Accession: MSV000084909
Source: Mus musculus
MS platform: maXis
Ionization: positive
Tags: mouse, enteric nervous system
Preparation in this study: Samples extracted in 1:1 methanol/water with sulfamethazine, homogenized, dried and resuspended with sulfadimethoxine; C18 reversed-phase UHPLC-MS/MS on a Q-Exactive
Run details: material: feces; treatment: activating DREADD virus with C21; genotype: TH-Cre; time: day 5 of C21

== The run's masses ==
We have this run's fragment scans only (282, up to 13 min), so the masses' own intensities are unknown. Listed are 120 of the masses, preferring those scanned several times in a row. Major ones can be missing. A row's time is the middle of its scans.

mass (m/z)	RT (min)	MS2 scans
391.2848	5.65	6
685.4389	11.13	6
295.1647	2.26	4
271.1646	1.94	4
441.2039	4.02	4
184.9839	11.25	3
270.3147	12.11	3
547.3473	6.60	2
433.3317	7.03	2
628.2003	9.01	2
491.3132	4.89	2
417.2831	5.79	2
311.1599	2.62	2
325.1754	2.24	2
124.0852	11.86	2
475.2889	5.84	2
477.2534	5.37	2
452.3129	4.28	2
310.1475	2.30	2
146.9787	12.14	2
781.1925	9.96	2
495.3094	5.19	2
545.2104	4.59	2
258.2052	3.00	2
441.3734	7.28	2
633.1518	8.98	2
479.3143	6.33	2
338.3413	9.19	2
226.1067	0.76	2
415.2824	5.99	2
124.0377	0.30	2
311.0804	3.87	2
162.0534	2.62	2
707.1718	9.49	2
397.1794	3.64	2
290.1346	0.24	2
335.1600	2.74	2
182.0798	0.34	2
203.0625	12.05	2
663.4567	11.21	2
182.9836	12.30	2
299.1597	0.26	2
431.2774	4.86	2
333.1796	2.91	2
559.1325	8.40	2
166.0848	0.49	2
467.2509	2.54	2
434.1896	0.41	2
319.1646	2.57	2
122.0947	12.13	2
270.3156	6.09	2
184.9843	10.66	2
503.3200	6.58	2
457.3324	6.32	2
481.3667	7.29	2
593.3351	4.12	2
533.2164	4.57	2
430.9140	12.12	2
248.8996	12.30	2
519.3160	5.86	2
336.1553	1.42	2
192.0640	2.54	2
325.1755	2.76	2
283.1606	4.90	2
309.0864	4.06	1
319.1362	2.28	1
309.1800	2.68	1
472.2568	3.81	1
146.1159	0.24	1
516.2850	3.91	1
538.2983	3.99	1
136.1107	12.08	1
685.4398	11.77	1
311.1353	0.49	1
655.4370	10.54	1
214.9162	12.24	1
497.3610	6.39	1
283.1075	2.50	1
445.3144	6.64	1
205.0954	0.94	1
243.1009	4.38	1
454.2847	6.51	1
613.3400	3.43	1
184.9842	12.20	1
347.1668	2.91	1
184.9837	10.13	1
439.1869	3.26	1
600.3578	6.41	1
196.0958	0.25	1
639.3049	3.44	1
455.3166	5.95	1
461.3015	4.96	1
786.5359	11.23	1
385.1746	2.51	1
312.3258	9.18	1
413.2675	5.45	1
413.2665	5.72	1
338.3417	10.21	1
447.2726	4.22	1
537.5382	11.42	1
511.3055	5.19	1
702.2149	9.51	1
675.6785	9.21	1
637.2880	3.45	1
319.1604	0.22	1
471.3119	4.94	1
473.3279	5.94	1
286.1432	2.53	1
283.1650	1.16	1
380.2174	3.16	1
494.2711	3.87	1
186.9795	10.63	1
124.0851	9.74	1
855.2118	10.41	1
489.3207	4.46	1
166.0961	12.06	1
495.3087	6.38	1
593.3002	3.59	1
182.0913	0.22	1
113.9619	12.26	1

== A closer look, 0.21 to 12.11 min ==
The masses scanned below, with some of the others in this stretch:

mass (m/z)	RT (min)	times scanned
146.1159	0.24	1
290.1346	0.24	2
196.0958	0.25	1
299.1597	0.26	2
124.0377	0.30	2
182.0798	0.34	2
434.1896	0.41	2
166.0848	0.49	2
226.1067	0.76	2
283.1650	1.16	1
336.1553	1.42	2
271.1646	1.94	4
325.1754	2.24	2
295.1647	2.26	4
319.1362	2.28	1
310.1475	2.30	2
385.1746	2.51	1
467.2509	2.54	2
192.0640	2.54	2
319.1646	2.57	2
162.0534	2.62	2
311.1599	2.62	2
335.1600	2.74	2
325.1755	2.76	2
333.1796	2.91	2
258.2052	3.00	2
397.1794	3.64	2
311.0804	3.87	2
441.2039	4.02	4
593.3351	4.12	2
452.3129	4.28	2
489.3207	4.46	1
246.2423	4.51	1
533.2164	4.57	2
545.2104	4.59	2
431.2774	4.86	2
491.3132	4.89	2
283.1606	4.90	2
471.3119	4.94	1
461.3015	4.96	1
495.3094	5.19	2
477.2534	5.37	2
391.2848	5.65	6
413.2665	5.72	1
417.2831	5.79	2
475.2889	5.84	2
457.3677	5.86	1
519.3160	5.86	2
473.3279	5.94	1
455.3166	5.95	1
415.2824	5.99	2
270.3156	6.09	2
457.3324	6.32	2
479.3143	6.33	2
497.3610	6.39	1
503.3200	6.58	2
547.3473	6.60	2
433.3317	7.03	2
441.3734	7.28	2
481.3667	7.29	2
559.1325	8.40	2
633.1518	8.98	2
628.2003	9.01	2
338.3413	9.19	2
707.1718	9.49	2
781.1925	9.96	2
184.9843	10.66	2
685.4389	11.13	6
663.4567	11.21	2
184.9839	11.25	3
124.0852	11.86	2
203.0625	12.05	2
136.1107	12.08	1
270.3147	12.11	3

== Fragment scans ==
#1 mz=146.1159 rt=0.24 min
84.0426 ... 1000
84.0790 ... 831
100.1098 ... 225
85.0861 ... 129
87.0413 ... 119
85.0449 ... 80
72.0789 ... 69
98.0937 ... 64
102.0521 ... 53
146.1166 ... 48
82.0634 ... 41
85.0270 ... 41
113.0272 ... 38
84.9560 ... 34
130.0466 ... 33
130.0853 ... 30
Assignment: Neutral losses: CH2O2 to 100.1098, C3H9N to 87.0413. Fragments with one fitting formula: 100.1098 C6H14N+, 84.0790 C5H10N+, 72.0789 C4H10N+.

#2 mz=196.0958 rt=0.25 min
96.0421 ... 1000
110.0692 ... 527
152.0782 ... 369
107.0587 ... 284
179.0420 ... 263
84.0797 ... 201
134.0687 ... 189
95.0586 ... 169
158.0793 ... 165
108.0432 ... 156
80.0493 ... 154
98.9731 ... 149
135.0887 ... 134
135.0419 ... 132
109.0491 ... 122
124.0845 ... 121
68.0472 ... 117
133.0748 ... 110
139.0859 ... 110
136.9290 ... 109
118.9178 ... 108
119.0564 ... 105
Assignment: The ion is C10H14NO3+. This scan alone may not settle the call.

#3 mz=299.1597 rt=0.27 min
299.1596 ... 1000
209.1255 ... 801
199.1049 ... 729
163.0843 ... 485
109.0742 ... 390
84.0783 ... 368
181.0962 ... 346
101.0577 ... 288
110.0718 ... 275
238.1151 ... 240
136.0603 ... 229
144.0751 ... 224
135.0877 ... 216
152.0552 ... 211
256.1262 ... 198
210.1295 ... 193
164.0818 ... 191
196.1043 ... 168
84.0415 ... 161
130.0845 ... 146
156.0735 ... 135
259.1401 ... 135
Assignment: Formula candidates: C14H23N2O5+, score 0.29.

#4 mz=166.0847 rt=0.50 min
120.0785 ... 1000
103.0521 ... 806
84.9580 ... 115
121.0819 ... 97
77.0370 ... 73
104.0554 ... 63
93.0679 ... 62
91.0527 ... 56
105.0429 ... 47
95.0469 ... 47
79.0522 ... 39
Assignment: C9H11NO2, seen as [M+H]+. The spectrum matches Phenylalanine, NC(Cc1ccccc1)C(=O)O (MSI level 2). Compound class: Organic acids and derivatives > Carboxylic acids and derivatives.
Peaks:
  120.0785 = C8H10N+ phenylalanine immonium
  103.0521 = C8H7+ loss of CH5NO2
  95.0469 = C6H7O+ loss of C3H5NO
  93.0679 = C7H9+ from *Cc1ccccc1
  91.0527 = C7H7+ benzyl/tropylium
  79.0522 = C6H7+ from *c1ccccc1

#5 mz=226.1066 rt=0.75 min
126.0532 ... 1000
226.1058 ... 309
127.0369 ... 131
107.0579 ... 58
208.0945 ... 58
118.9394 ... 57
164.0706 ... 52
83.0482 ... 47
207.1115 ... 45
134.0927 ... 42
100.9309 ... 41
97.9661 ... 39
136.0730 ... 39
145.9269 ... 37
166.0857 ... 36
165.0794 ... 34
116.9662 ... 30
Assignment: Best ion formula, uncertain: C11H16NO4+. This scan alone may not settle the call. (p = 0.75).
Peaks:
  226.1058 = C11H16NO4+ (precursor)
  208.0945 = C11H14NO3+ loss of H2O
  127.0369 = C6H7O3+ loss of C5H9NO
  126.0532 = C6H8NO2+ loss of C5H8O2
  83.0482 = C5H7O+ loss of C6H9NO3

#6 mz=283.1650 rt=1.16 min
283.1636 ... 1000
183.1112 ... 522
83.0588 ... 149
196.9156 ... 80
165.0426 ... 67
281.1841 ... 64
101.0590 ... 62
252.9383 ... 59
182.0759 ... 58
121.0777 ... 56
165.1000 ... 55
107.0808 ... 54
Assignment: Formula candidates: C14H23N2O4+, score 0.32.

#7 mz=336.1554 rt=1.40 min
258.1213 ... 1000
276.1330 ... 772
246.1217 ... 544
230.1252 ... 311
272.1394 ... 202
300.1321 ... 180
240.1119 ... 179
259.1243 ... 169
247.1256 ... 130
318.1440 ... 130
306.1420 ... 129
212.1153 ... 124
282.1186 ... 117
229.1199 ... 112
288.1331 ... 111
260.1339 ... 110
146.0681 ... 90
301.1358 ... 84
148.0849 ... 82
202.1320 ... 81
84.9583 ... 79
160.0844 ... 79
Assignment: Ion C16H22N3O5+, likely [M+H]+ of C16H21N3O5; structure open. (p = 0.82).
Peaks:
  306.1420 = C15H20N3O4+ loss of CH2O
  300.1321 = C16H18N3O3+ loss of 2 H2O
  288.1331 = C15H18N3O3+ loss of CH4O2
  282.1186 = C16H16N3O2+ loss of 3 H2O
  258.1213 = C14H16N3O2+ loss of C2H6O3
  246.1217 = C13H16N3O2+ loss of C3H6O3
  240.1119 = C14H14N3O+
  230.1252 = C13H16N3O+ loss of C3H6O4
  229.1199 = C15H17O2+ loss of CH5N3O3
  212.1153 = C13H14N3+ loss of C3H8O5
  202.1320 = C12H16N3+ loss of C4H6O5
  160.0844 = C9H10N3+ loss of C7H12O5
  148.0849 = C8H10N3+ loss of C8H12O5

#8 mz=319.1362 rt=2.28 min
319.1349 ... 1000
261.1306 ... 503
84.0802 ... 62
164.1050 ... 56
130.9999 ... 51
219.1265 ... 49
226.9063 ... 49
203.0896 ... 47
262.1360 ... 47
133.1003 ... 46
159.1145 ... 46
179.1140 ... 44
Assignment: Fragments with one fitting formula: 159.1145 C12H15+, 133.1003 C10H13+, 84.0802 C5H10N+.

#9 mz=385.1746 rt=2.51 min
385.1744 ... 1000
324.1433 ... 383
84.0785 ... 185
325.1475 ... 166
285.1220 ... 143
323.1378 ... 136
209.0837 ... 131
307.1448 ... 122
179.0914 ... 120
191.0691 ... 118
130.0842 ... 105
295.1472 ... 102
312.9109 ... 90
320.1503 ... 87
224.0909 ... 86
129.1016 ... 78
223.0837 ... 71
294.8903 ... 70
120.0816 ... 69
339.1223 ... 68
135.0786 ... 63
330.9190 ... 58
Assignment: Fragments with one fitting formula: 129.1016 C6H13N2O+, 84.0785 C5H10N+.

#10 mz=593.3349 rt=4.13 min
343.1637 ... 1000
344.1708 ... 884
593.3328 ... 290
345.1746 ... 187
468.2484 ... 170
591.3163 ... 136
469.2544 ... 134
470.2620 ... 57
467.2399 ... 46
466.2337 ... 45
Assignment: Ion C33H45N4O6+, likely [M+H]+ of C33H44N4O6; structure open. (p = 0.88). Class: Tetrapyrroles and derivatives.
Peaks:
  593.3328 = C33H45N4O6+ (precursor)
  469.2544 = C28H37O6+ loss of C5H8N4
  468.2484 = C31H34NO3+
  466.2337 = C31H32NO3+
  344.1708 = C22H22N3O+
Candidates for C33H44N4O6 [M+H]+, with the chance of each:
  CCC1=C(C)C(=O)NC1CC1=NC(=Cc2[nH]c(CC3NC(=O)C(CC)C3C)c(C)c2CCC(=O)O)C(CCC(=O)O)=C1C (in silico) 0.12
  CCC=C(C)C(Cc1[nH]c(C=C2N=C(CC3NC(=O)C(C)=C3CC)C(C)=C2CCC(=O)O)c(CCC(=O)O)c1C)NC=O 0.04
  not listed 0.84

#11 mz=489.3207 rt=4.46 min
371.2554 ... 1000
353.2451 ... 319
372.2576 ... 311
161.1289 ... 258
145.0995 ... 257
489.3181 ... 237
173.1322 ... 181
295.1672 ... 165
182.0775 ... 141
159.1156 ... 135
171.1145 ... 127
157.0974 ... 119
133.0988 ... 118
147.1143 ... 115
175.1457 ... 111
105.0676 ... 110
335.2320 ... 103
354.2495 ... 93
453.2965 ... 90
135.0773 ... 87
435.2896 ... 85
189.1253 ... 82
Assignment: Fragments with one fitting formula: 171.1145 C13H15+, 159.1156 C12H15+, 145.0995 C11H13+.

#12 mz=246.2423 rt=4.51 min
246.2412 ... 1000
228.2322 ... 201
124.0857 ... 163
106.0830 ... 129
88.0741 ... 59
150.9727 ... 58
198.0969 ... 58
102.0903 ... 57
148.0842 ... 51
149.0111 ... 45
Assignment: The ion is C14H32NO2+. This scan alone may not settle the call.

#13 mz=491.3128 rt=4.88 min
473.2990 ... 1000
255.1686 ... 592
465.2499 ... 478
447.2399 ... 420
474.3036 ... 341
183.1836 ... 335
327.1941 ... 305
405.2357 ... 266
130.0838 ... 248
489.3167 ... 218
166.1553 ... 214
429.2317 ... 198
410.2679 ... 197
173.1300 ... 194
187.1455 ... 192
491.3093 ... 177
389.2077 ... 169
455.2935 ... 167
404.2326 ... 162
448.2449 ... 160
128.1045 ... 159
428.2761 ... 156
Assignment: Best ion formula, uncertain: C27H43N2O6+. (p = 0.60).
Peaks:
  491.3093 = C27H43N2O6+ (precursor)
  473.2990 = C27H41N2O5+ loss of H2O
  447.2399 = C24H35N2O6+ loss of C3H8
  429.2317 = C24H33N2O5+
  428.2761 = C26H38NO4+ loss of CH5NO2
  255.1686 = C13H23N2O3+
  187.1455 = C14H19+
  183.1836 = C11H23N2+
  173.1300 = C13H17+
  130.0838 = C6H12NO2+
  128.1045 = C7H14NO+
Candidates for C27H42N2O6 [M+H]+, with the chance of each:
  CC12CCC(=O)C=C1CCC1C2C(O)CC2(C)C1CCC2(O)C(=O)COC(=O)C(N)CCCCN 0.45
  not listed 0.55

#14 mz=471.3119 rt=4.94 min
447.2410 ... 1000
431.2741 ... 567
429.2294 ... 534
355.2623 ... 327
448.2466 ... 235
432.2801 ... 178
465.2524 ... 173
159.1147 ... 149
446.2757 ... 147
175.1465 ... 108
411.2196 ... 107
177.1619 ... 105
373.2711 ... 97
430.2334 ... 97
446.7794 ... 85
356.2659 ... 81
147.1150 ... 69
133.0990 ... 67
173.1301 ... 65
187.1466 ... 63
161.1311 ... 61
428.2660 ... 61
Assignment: The ion is C29H43O5+. This scan alone may not settle the call. Much of the strong signal is not assigned to this ion.

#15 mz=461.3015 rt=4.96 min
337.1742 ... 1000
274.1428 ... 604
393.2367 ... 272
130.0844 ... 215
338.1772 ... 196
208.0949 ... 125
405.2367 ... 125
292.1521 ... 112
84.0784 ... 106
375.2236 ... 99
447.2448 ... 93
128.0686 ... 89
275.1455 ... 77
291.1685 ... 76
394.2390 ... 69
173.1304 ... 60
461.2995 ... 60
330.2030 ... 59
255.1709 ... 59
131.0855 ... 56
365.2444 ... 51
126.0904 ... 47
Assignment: Ion C26H41N2O5+, likely [M+H]+ of C26H40N2O5; structure open. This scan alone may not settle the call. (p = 0.82).
Peaks:
  461.2995 = C26H41N2O5+ (precursor)
  405.2367 = C22H33N2O5+ loss of C4H8
  375.2236 = C21H31N2O4+ loss of C5H10O
  365.2444 = C25H33O2+
  337.1742 = C17H25N2O5+ loss of C9H16
  330.2030 = C20H28NO3+ loss of C6H13NO2
  292.1521 = C16H22NO4+ loss of C10H19NO
  291.1685 = C16H23N2O3+ loss of C10H18O2
  255.1709 = C18H23O+
  208.0949 = C11H14NO3+
  173.1304 = C13H17+
  130.0844 = C6H12NO2+
  128.0686 = C6H10NO2+
  126.0904 = C7H12NO+

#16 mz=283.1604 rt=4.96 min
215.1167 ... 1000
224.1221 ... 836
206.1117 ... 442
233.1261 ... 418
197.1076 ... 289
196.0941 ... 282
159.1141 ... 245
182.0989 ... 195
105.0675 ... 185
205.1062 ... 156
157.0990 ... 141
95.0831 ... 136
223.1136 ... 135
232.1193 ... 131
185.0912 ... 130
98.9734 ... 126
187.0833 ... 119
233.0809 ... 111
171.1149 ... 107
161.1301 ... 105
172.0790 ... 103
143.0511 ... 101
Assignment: No confident match or formula.

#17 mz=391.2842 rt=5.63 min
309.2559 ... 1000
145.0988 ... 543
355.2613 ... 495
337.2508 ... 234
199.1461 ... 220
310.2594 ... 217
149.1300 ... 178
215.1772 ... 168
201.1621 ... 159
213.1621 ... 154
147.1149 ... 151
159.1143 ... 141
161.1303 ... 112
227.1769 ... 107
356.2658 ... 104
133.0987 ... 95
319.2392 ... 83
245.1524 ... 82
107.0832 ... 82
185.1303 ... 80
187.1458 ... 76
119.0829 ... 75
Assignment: Level 2: 12-Ketolithocholic acid | C24H38O4 | [M+H]+ | CC(CCC(=O)O)C1CCC2C3CCC4CC(O)CCC4(C)C3CC(=O)C12C Isomers are not excluded. Class: Lipids and lipid-like molecules > Steroids and steroid derivatives.
Peaks:
  355.2613 = C24H35O2+ loss of 2 H2O
  337.2508 = C24H33O+ loss of 3 H2O
  319.2392 = C24H31+
  309.2559 = C23H33+
  245.1524 = C16H21O2+ loss of C8H18O2
  227.1769 = C17H23+ loss of C7H16O4
  215.1772 = C16H23+ loss of C8H16O4
  213.1621 = C16H21+ loss of C8H18O4
  201.1621 = C15H21+ loss of C9H18O4
  199.1461 = C15H19+ loss of C9H20O4
  187.1458 = C14H19+
  185.1303 = C14H17+
  161.1303 = C12H17+
  159.1143 = C12H15+
  149.1300 = C11H17+
  147.1149 = C11H15+
  145.0988 = C11H13+
  133.0987 = C10H13+
  119.0829 = C9H11+
  107.0832 = C8H11+

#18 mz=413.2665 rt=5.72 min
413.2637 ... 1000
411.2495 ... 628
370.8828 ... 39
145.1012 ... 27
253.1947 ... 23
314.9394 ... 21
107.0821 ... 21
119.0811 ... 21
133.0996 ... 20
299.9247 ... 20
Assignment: Comes out with scan 17, and the two masses fit one molecule, C24H38O4, as [M+H]+ there and [M+Na]+ here. The ion is then C24H38NaO4+.

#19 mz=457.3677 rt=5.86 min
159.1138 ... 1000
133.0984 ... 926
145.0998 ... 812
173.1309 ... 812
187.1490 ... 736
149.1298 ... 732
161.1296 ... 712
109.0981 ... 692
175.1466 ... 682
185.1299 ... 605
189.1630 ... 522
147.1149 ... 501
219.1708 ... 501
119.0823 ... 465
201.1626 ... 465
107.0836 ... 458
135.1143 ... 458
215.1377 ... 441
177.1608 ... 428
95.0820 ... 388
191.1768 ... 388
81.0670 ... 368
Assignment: Ion C30H49O3+, likely [M+H]+ of C30H48O3; structure open. This scan alone may not settle the call. (p = 0.71).
Peaks:
  219.1708 = C15H23O+
  201.1626 = C15H21+
  191.1768 = C14H23+
  185.1299 = C14H17+
  177.1608 = C13H21+
  175.1466 = C13H19+
  173.1309 = C13H17+
  161.1296 = C12H17+
  159.1138 = C12H15+
  149.1298 = C11H17+
  147.1149 = C11H15+
  145.0998 = C11H13+
  135.1143 = C10H15+
  133.0984 = C10H13+
  107.0836 = C8H11+

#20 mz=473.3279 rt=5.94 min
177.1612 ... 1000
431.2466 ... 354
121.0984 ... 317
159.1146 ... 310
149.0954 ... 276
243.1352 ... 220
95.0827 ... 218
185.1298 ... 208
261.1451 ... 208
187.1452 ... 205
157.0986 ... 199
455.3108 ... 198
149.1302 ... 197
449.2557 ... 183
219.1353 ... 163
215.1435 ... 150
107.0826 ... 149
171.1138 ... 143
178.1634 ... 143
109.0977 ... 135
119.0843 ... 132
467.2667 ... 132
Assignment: Ion C29H45O5+, likely [M+H]+ of C29H44O5; structure open. This scan alone may not settle the call. (p = 0.76).
Peaks:
  455.3108 = C29H43O4+ loss of H2O
  261.1451 = C16H21O3+
  243.1352 = C16H19O2+
  219.1353 = C14H19O2+
  187.1452 = C14H19+
  185.1298 = C14H17+
  177.1612 = C13H21+
  171.1138 = C13H15+
  159.1146 = C12H15+
  157.0986 = C12H13+
  149.1302 = C11H17+
  149.0954 = C10H13O+
  119.0843 = C9H11+

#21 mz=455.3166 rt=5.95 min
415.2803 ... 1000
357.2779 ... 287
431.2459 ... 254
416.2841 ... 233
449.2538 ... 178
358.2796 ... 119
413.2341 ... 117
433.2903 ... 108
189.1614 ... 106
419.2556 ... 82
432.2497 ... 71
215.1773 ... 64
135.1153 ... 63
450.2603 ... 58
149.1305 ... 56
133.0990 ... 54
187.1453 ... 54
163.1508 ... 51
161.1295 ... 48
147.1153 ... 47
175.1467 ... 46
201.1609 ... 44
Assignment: Appears at about the same time as scan 20, and together they fit one molecule, C29H44O5, as [M+H]+ there and [M+H-H2O]+ here. Going by this scan only: Formula candidates: C29H43O4+, score 0.18. Fragments with one fitting formula: 149.1305 C11H17+, 135.1153 C10H15+.

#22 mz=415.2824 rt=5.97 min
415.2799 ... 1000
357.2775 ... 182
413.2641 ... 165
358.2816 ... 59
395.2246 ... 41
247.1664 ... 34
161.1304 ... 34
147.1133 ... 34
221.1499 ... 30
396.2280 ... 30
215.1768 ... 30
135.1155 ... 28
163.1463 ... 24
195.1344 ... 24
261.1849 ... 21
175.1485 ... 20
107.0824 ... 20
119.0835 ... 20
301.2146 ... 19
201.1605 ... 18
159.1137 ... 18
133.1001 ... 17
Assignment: The ion is C24H40NaO4+.

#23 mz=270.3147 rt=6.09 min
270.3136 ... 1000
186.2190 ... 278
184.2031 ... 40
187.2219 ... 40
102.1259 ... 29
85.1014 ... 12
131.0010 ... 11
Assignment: The ion is C18H40N+. (p = 1.00). Class: Organonitrogen compounds.
Peaks:
  270.3136 = C18H40N+ (precursor)
  186.2190 = C12H28N+ loss of C6H12
  184.2031 = C12H26N+ loss of C6H14
  102.1259 = C6H16N+ loss of C12H24
  85.1014 = C6H13+ loss of C12H27N

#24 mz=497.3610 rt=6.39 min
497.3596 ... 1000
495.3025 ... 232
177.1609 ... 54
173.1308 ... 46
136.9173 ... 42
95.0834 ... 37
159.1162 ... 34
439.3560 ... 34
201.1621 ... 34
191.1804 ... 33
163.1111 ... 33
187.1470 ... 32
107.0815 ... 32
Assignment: Fragments with one fitting formula: 173.1308 C13H17+, 163.1111 C11H15O+, 159.1162 C12H15+.

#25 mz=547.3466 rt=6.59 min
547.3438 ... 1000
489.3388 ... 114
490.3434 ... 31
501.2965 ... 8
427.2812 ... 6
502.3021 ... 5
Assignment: Formula candidates: C28H51O10+, score 0.44.

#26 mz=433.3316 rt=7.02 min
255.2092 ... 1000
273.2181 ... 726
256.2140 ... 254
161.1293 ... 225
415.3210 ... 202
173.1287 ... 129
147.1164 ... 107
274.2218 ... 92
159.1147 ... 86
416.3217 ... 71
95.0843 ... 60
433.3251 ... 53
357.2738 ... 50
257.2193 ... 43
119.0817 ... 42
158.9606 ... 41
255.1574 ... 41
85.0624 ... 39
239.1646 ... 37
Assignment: Tentatively Barbourgenin, CC1C2C(CC3C4CCC5CC(O)CCC5(C)C4CCC32C)OC12CCC(CO)CO2 or a related isomer (C27H44O4, [M+H]+). (p = 0.50).
Peaks:
  433.3251 = C27H45O4+ (precursor)
  357.2738 = C24H37O2+ loss of C3H8O2
  273.2181 = C19H29O+ loss of C8H16O3
  255.2092 = C19H27+ loss of C8H18O4
  255.1574 = C14H23O4+ loss of C13H22
  161.1293 = C12H17+
  159.1147 = C12H15+
  95.0843 = C7H11+

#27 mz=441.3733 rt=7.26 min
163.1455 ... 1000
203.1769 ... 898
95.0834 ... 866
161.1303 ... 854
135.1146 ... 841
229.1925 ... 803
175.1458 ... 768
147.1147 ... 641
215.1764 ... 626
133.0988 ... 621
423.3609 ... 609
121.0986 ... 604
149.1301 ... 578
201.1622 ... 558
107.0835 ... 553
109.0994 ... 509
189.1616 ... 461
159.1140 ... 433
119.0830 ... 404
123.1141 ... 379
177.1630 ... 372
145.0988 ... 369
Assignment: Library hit: Soyaspongenol C; C30H48O2; [M+H]+; C1(C)(C)C=CC2(C)CCC3(C)C(=CCC4C5(C)CCC(O)C(C)(CO)C5CCC43C)C2C1. Compound class: Prenol lipids.
Peaks:
  229.1925 = C17H25+
  215.1764 = C16H23+
  203.1769 = C15H23+
  201.1622 = C15H21+
  189.1616 = C14H21+
  177.1630 = C13H21+
  175.1458 = C13H19+
  163.1455 = C12H19+
  161.1303 = C12H17+
  159.1140 = C12H15+
  149.1301 = C11H17+
  147.1147 = C11H15+
  145.0988 = C11H13+
  135.1146 = C10H15+
  133.0988 = C10H13+
  123.1141 = C9H15+
  121.0986 = C9H13+
  119.0830 = C9H11+
  109.0994 = C8H13+
  107.0835 = C8H11+
  95.0834 = C7H11+

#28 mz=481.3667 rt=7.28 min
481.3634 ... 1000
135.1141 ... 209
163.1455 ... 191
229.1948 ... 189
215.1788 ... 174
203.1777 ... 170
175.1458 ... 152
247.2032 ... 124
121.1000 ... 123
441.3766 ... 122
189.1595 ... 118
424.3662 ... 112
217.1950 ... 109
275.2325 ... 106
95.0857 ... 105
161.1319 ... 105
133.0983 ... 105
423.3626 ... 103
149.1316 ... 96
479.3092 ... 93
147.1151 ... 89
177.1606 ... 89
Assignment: Ion C30H50NaO3+, likely [M+Na]+ of C30H50O3; structure open. (p = 0.84).
Peaks:
  481.3634 = C30H50NaO3+ (precursor)
  247.2032 = C17H27O+
  203.1777 = C15H23+
  175.1458 = C13H19+
  163.1455 = C12H19+
  149.1316 = C11H17+
  147.1151 = C11H15+
  135.1141 = C10H15+
  121.1000 = C9H13+

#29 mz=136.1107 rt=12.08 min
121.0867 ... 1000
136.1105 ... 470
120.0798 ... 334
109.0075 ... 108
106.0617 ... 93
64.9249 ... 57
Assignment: The ion is C9H14N+. (p = 0.92).
Peaks:
  136.1105 = C9H14N+ (precursor)
  120.0798 = C8H10N+ loss of CH4

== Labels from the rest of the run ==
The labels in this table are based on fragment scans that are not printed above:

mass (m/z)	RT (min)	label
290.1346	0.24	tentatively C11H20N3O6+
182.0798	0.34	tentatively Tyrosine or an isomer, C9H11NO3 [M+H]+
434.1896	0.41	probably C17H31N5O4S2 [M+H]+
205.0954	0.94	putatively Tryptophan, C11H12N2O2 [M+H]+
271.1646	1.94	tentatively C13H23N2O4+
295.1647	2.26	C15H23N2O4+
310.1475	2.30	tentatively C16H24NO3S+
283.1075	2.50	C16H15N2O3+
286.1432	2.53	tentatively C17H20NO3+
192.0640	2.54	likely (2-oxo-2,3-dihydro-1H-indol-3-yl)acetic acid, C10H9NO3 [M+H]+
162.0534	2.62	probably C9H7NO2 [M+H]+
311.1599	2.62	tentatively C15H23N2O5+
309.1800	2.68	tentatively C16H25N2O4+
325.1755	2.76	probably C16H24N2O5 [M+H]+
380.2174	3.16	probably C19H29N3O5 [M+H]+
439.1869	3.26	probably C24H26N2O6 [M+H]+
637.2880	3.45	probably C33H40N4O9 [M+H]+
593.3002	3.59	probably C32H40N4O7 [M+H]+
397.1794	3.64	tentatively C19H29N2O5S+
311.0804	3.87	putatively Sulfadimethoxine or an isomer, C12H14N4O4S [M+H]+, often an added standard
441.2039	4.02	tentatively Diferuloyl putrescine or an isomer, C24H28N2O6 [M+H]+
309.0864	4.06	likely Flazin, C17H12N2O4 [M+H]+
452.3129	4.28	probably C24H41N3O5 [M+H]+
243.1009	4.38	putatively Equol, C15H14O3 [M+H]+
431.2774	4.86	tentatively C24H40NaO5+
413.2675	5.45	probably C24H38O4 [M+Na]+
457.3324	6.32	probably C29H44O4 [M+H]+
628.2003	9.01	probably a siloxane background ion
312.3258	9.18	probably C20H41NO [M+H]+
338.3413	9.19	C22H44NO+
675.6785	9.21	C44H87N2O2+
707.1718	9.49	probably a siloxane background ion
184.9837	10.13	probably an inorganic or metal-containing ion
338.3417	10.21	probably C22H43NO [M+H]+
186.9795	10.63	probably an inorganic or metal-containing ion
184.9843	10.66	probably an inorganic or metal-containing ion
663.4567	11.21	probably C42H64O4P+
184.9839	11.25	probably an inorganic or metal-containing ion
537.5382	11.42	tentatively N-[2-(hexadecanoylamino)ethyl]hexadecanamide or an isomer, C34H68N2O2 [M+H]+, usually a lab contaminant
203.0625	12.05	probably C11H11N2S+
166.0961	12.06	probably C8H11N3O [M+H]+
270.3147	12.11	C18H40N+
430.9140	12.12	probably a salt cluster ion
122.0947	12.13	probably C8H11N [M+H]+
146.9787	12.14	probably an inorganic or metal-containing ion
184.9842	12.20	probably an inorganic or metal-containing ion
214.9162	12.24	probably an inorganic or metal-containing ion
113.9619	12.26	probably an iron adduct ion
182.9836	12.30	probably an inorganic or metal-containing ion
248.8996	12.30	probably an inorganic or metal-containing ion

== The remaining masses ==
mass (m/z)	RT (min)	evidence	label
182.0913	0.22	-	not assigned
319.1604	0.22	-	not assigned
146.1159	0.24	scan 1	not assigned
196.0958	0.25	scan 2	probably C10H14NO3+
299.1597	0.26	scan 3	not assigned
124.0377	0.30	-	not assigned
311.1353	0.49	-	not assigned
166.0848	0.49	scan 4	putatively Phenylalanine, C9H11NO2 [M+H]+
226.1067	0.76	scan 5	tentatively C11H16NO4+
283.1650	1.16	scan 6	not assigned
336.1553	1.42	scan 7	probably C16H21N3O5 [M+H]+
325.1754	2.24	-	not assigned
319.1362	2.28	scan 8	not assigned
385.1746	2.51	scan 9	not assigned
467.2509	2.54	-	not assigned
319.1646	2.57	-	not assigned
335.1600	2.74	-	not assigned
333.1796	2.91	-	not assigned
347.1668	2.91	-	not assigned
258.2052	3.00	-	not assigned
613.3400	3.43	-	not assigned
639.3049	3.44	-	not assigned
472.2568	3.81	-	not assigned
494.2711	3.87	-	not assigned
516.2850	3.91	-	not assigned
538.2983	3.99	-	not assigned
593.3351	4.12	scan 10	probably C33H44N4O6 [M+H]+
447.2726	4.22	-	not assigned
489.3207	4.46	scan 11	not assigned
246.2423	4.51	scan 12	probably C14H32NO2+
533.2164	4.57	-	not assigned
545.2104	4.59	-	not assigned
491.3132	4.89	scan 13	tentatively C27H43N2O6+
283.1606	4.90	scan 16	not assigned
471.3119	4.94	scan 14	probably C29H43O5+ (the spectrum may be mixed)
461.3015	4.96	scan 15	probably C26H40N2O5 [M+H]+
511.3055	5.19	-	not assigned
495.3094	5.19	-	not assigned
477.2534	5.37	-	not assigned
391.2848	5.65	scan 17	putatively 12-Ketolithocholic acid, C24H38O4 [M+H]+
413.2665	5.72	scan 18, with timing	probably [M+Na]+ of the molecule that gives 391.2848 (putatively 12-Ketolithocholic acid)
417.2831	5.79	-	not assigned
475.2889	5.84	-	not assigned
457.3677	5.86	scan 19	probably C30H48O3 [M+H]+
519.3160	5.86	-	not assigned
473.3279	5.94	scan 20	probably C29H44O5 [M+H]+
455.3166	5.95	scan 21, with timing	probably [M+H-H2O]+ of the molecule that gives 473.3279 (C29H44O5)
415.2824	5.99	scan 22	probably C24H40NaO4+
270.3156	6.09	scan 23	C18H40N+
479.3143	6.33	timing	probably [M+Na]+ of the molecule that gives 457.3324 (C29H44O4)
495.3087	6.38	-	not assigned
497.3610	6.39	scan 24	not assigned
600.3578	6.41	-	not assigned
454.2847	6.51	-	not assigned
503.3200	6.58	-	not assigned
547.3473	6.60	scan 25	not assigned
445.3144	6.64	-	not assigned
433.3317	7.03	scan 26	tentatively Barbourgenin or an isomer, C27H44O4 [M+H]+
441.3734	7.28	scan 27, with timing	putatively Soyaspongenol C, C30H48O2 [M+H]+, though it may just be [M+H-H2O]+ of the molecule that gives 481.3667 (C30H50O3)
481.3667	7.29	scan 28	probably C30H50O3 [M+Na]+
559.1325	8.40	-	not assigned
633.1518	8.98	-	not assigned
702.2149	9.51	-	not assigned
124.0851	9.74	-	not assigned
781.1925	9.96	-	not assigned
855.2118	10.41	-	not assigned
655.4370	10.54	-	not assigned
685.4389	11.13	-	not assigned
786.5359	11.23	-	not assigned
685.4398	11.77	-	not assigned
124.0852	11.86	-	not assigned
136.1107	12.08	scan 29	C9H14N+

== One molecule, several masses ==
- At 5.65 min, 2 masses probably come from one molecule, putatively 12-Ketolithocholic acid (C24H38O4): 391.2848 [M+H]+ and 413.2665 [M+Na]+.
- At 5.94 min, 2 masses probably come from one molecule, C29H44O5: 473.3279 [M+H]+ and 455.3166 [M+H-H2O]+.
- At 6.32 min, 2 masses probably come from one molecule, C29H44O4: 457.3324 [M+H]+ and 479.3143 [M+Na]+.